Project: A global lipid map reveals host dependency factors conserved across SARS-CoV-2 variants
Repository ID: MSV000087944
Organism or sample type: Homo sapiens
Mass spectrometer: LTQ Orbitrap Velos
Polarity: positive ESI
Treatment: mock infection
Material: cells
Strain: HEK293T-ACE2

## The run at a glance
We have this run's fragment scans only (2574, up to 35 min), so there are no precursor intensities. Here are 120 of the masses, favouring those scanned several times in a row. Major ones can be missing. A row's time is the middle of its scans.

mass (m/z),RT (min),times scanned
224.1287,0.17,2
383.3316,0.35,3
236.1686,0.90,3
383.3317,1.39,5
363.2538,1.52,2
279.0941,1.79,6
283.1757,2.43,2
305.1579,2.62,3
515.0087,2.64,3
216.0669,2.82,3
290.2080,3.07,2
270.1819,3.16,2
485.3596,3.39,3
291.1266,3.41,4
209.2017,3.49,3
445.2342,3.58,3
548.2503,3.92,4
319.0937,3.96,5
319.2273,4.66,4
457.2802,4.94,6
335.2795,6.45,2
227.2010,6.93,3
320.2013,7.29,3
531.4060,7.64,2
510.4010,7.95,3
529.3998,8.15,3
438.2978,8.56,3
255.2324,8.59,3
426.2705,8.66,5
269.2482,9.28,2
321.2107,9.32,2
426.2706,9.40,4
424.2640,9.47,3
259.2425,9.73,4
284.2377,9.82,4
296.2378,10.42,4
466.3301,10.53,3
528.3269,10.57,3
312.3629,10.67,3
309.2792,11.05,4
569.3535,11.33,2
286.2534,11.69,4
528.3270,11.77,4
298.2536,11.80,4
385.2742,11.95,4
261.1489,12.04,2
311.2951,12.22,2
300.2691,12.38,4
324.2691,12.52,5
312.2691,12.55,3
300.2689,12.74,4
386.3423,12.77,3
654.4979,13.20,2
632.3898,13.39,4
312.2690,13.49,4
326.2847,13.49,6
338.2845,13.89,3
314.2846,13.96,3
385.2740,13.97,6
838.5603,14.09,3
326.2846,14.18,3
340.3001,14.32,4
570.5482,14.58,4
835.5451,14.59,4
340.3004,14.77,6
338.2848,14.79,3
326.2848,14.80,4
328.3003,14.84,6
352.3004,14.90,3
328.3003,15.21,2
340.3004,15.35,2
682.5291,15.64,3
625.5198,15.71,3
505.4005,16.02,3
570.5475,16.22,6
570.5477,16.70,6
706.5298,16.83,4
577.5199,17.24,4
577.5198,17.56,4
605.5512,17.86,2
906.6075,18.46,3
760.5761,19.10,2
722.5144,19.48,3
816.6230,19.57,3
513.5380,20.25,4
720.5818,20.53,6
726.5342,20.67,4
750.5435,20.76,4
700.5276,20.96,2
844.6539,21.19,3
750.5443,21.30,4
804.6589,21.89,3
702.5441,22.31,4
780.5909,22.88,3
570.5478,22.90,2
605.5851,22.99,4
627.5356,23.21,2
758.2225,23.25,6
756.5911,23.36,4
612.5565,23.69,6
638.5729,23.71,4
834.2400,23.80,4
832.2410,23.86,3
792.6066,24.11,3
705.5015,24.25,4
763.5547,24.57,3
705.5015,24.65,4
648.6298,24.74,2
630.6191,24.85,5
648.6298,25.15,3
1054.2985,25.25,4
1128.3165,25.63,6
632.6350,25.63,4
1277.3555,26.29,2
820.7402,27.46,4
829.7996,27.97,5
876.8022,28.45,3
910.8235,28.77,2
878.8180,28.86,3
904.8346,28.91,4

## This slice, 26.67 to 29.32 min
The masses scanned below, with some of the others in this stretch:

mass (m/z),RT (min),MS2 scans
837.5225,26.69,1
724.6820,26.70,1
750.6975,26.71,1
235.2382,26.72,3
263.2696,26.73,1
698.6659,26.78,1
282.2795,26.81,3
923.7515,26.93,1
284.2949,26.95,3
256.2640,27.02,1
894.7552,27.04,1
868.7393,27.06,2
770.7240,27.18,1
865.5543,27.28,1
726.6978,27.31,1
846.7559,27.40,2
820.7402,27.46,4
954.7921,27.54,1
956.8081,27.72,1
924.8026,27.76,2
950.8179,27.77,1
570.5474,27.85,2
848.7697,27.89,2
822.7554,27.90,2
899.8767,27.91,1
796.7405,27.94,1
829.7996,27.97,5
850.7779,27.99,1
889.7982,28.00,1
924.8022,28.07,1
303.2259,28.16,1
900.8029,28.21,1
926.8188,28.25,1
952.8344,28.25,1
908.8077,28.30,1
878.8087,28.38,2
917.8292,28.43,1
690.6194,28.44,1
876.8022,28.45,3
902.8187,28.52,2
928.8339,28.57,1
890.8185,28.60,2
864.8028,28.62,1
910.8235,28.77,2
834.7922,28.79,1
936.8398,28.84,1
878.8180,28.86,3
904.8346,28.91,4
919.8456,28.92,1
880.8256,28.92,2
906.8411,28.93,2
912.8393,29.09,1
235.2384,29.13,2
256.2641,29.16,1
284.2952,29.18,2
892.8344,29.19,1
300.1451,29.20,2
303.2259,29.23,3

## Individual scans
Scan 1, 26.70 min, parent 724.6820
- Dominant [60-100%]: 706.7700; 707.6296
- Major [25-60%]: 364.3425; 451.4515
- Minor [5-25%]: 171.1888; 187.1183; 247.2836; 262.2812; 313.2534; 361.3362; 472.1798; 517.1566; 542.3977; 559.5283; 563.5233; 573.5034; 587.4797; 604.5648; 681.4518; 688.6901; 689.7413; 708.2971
Tentative composition C45H90NO5+. Much of the strong signal is not assigned to this ion.

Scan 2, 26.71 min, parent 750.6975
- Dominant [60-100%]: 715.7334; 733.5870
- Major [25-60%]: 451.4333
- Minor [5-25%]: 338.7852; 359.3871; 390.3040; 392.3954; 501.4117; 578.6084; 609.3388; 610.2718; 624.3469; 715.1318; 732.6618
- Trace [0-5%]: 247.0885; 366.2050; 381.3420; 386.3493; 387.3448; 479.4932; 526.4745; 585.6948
Tentative composition C47H92NO5+. Much of the strong signal is not assigned to this ion.

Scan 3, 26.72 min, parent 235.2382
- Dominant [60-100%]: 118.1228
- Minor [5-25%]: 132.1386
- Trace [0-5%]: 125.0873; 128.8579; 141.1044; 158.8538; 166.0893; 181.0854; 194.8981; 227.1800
Tentative composition C12H31N2O2+. Estimated probability 0.65.
Peak assignments:
118.1228 C6H16NO+
132.1386 C7H18NO+

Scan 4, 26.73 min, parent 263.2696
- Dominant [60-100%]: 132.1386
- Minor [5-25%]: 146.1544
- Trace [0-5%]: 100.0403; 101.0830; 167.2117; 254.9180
Tentative composition C14H35N2O2+. A better scan would help confirm this. Estimated probability 0.69.
Peak assignments:
132.1386 C7H18NO+
146.1544 C8H20NO+

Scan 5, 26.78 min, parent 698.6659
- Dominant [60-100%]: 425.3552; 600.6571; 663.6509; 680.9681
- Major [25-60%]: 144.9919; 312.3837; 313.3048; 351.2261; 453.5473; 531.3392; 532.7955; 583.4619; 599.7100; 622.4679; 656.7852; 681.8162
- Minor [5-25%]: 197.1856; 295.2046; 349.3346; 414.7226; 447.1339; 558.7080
Tentative composition C43H88NO5+. Much of the strong signal is not assigned to this ion.

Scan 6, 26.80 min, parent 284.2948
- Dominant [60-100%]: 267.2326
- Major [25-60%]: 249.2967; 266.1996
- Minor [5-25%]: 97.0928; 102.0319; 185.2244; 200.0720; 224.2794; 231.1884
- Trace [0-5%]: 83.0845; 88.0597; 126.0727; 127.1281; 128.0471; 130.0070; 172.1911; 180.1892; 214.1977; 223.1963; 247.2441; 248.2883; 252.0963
Tentative composition C18H38NO+. Much of the strong signal is not assigned to this ion.

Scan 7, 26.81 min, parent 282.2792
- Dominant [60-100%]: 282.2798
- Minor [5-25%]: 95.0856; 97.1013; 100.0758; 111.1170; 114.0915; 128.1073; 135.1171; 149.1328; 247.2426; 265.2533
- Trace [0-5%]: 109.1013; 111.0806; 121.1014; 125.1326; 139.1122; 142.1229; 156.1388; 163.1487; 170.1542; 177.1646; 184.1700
Tentatively the lipid FA 18:1 amide (C18H35NO, [M+H]+). Estimated probability 0.61.
Peak assignments:
95.0856 C7H11+
97.1013 C7H13+
100.0758 C5H10NO+
109.1013 C8H13+
111.0806 C7H11O+
111.1170 C8H15+
114.0915 C6H12NO+
121.1014 C9H13+
125.1326 C9H17+
128.1073 C7H14NO+
135.1171 C10H15+
139.1122 C9H15O+
142.1229 C8H16NO+
149.1328 C11H17+
156.1388 C9H18NO+
170.1542 C10H20NO+
184.1700 C11H22NO+
247.2426 C18H31+
265.2533 C18H33O+
282.2798 C18H36NO+ precursor

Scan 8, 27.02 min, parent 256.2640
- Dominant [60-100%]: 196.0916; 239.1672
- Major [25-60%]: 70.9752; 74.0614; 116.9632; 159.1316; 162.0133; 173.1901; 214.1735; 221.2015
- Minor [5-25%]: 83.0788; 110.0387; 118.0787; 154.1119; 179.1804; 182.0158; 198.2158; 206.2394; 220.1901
Tentative composition C16H34NO+. A better scan would help confirm this. Much of the strong signal is not assigned to this ion.

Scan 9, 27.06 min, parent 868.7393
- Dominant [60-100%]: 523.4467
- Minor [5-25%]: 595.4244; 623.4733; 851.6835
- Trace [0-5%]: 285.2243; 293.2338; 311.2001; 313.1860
Tentative composition C55H98NO6+.

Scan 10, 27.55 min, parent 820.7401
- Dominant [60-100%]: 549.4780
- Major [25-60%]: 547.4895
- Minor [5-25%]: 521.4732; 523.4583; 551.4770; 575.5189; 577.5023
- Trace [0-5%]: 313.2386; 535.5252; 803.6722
The ion is C51H98NO6+. Estimated probability 1.00. Class: Glycerolipids.
Peak assignments:
549.4780 C34H63NO4+•

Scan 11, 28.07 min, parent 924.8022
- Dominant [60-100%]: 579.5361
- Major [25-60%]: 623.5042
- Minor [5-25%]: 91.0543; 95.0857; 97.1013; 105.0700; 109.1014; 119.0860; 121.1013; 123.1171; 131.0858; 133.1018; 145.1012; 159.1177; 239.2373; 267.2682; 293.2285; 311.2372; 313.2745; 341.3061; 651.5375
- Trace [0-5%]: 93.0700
triacylglycerol; TG 56:6; C59H102O6; [M+NH4]+.
Peak assignments:
91.0543 C7H7+
93.0700 C7H9+
95.0857 C7H11+
97.1013 C7H13+
105.0700 C8H9+
109.1014 C8H13+
119.0860 C9H11+
121.1013 C9H13+
123.1171 C9H15+
131.0858 C10H11+
133.1018 C10H13+
145.1012 C11H13+
159.1177 C12H15+
239.2373 C16H31O+
267.2682 C18H35O+
311.2372 C22H31O+
313.2745 C19H37O3+
341.3061 C21H41O3+
579.5361 C37H71O4+
623.5042 C41H67O4+
651.5375 C43H71O4+

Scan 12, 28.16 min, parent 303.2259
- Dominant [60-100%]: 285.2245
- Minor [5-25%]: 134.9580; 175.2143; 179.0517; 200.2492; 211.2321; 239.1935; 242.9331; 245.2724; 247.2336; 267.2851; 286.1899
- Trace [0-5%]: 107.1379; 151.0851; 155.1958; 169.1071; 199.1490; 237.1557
Tentative composition C13H32N2NaO4+. Another ion of the same compound would help confirm this. Much of the strong signal is not assigned to this ion.

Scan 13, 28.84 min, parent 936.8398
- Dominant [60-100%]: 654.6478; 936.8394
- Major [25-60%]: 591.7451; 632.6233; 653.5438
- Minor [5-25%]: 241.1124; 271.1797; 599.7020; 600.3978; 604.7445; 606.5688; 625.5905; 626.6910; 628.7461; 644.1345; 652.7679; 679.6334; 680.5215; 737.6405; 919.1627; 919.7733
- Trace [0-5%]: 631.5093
Tentative composition C61H110NO5+. A better scan would help confirm this.

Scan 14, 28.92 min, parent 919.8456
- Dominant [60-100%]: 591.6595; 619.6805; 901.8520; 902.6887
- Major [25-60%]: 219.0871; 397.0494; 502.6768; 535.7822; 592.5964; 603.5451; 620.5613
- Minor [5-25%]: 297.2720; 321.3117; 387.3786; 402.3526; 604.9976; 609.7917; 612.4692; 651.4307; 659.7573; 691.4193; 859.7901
The ion is C57H111N2O6+. Another ion of the same compound would help confirm this.

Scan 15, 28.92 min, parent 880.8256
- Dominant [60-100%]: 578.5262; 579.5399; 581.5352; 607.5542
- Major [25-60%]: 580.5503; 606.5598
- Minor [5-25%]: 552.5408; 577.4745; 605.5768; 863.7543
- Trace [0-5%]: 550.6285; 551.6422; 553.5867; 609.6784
Tentative composition C55H108NO6+. The selected precursor is its M+2 isotope peak.

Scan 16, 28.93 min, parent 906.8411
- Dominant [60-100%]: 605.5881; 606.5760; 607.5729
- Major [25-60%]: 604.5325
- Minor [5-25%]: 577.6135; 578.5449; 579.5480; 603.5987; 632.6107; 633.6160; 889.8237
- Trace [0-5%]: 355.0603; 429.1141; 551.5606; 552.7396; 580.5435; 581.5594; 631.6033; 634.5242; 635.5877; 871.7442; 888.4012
The ion is C57H110NO6+. The selected precursor is its M+2 isotope peak.

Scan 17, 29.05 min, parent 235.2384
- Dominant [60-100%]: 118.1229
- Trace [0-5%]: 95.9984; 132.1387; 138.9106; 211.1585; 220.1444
Tentative composition C12H31N2O2+. Estimated probability 0.81.
Peak assignments:
118.1229 C6H16NO+
132.1387 C7H18NO+

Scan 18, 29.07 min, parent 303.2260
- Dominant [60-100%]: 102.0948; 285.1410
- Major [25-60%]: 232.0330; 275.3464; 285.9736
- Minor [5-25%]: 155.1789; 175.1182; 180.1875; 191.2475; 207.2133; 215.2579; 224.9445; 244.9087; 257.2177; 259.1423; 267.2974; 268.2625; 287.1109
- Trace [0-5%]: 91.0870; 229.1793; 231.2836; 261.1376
Tentative composition C13H32N2NaO4+. Another ion of the same compound would help confirm this. Much of the strong signal is not assigned to this ion.

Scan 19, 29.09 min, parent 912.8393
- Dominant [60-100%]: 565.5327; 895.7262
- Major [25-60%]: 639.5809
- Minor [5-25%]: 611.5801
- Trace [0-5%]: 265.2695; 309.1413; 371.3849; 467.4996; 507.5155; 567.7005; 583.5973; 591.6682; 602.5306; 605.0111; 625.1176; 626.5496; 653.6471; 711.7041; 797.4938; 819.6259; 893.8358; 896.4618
Tentative composition C59H110NO5+.

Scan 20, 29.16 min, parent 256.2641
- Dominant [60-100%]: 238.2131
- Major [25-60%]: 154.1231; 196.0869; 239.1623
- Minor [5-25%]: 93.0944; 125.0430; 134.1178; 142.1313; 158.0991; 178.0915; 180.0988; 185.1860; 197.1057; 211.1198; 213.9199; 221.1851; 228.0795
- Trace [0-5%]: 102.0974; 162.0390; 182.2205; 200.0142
Tentative composition C16H34NO+. A better scan would help confirm this. Much of the strong signal is not assigned to this ion.

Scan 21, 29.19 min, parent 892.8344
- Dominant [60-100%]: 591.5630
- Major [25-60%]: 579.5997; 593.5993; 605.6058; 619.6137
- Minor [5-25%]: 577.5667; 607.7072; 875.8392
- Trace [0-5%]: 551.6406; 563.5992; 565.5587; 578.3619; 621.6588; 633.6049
Tentative composition C56H110NO6+.

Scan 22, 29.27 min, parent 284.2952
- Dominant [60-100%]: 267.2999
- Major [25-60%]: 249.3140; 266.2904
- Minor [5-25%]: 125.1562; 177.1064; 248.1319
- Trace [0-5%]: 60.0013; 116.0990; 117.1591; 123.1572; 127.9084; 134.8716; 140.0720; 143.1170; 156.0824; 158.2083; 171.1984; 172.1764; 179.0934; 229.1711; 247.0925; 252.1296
Tentative composition C18H38NO+. Much of the strong signal is not assigned to this ion.

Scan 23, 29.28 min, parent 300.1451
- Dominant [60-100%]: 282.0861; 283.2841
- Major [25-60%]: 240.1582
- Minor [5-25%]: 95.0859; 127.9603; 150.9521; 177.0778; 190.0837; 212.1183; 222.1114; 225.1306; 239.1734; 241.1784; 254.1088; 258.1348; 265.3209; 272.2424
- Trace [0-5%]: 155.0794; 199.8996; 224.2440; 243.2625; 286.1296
Mass differences fit C2H2O to 258.1348. Low-mass fragments fit 95.0859 C7H11+. Formula: undetermined. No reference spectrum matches.

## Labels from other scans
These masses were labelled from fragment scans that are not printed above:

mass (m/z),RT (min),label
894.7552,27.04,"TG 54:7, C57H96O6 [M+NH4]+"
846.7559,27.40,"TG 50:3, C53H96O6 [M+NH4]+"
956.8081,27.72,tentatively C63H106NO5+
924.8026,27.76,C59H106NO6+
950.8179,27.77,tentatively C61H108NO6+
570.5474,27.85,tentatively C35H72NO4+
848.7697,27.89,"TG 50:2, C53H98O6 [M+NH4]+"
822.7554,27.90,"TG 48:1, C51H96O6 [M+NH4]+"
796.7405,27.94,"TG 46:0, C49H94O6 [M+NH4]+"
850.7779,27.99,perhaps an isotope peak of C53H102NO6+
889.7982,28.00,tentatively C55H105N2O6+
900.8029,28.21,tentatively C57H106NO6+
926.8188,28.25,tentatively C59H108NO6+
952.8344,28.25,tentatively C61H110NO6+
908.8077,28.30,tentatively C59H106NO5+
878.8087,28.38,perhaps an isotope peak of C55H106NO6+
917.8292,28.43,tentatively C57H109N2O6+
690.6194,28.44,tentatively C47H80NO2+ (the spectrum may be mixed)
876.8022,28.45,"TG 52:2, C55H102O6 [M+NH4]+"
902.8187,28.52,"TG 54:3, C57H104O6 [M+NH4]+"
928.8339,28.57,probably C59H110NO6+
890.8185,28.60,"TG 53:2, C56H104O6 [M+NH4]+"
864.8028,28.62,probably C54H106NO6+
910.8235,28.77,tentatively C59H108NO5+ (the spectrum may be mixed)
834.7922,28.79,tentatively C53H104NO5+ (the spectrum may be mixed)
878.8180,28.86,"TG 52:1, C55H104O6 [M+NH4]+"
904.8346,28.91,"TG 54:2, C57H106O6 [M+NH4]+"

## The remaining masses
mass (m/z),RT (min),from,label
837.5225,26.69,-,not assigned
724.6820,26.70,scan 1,tentatively C45H90NO5+ (the spectrum may be mixed)
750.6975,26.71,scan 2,tentatively C47H92NO5+ (the spectrum may be mixed)
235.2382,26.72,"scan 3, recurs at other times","tentatively C12H31N2O2+ (perhaps background, or a peak's tail)"
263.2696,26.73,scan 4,tentatively C14H35N2O2+
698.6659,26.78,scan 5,tentatively C43H88NO5+ (the spectrum may be mixed)
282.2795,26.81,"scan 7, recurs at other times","tentatively FA 18:1 amide, C18H35NO [M+H]+, usually a lab contaminant (perhaps background, or a peak's tail)"
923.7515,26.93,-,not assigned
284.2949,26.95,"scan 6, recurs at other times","tentatively C18H38NO+ (the spectrum may be mixed) (perhaps background, or a peak's tail)"
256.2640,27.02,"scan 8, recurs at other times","tentatively C16H34NO+ (the spectrum may be mixed) (perhaps background, or a peak's tail)"
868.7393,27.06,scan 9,tentatively C55H98NO6+
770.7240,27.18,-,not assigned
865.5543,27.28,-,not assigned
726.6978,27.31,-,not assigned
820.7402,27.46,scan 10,C51H98NO6+
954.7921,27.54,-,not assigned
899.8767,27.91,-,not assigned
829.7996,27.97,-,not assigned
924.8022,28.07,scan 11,"TG 56:6, C59H102O6 [M+NH4]+"
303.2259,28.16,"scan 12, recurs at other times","tentatively C13H32N2NaO4+ (the spectrum may be mixed) (perhaps background, or a peak's tail)"
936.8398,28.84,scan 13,tentatively C61H110NO5+
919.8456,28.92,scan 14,probably C57H111N2O6+
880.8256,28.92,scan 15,perhaps an isotope peak of C55H108NO6+
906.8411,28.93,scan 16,perhaps an isotope peak of C57H110NO6+
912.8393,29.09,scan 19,tentatively C59H110NO5+
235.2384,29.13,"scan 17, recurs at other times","tentatively C12H31N2O2+ (perhaps background, or a peak's tail)"
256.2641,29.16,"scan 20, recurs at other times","tentatively C16H34NO+ (the spectrum may be mixed) (perhaps background, or a peak's tail)"
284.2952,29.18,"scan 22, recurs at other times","tentatively C18H38NO+ (the spectrum may be mixed) (perhaps background, or a peak's tail)"
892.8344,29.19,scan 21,tentatively C56H110NO6+
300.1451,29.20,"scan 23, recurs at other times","not assigned (perhaps background, or a peak's tail)"
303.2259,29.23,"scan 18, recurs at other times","tentatively C13H32N2NaO4+ (the spectrum may be mixed) (perhaps background, or a peak's tail)"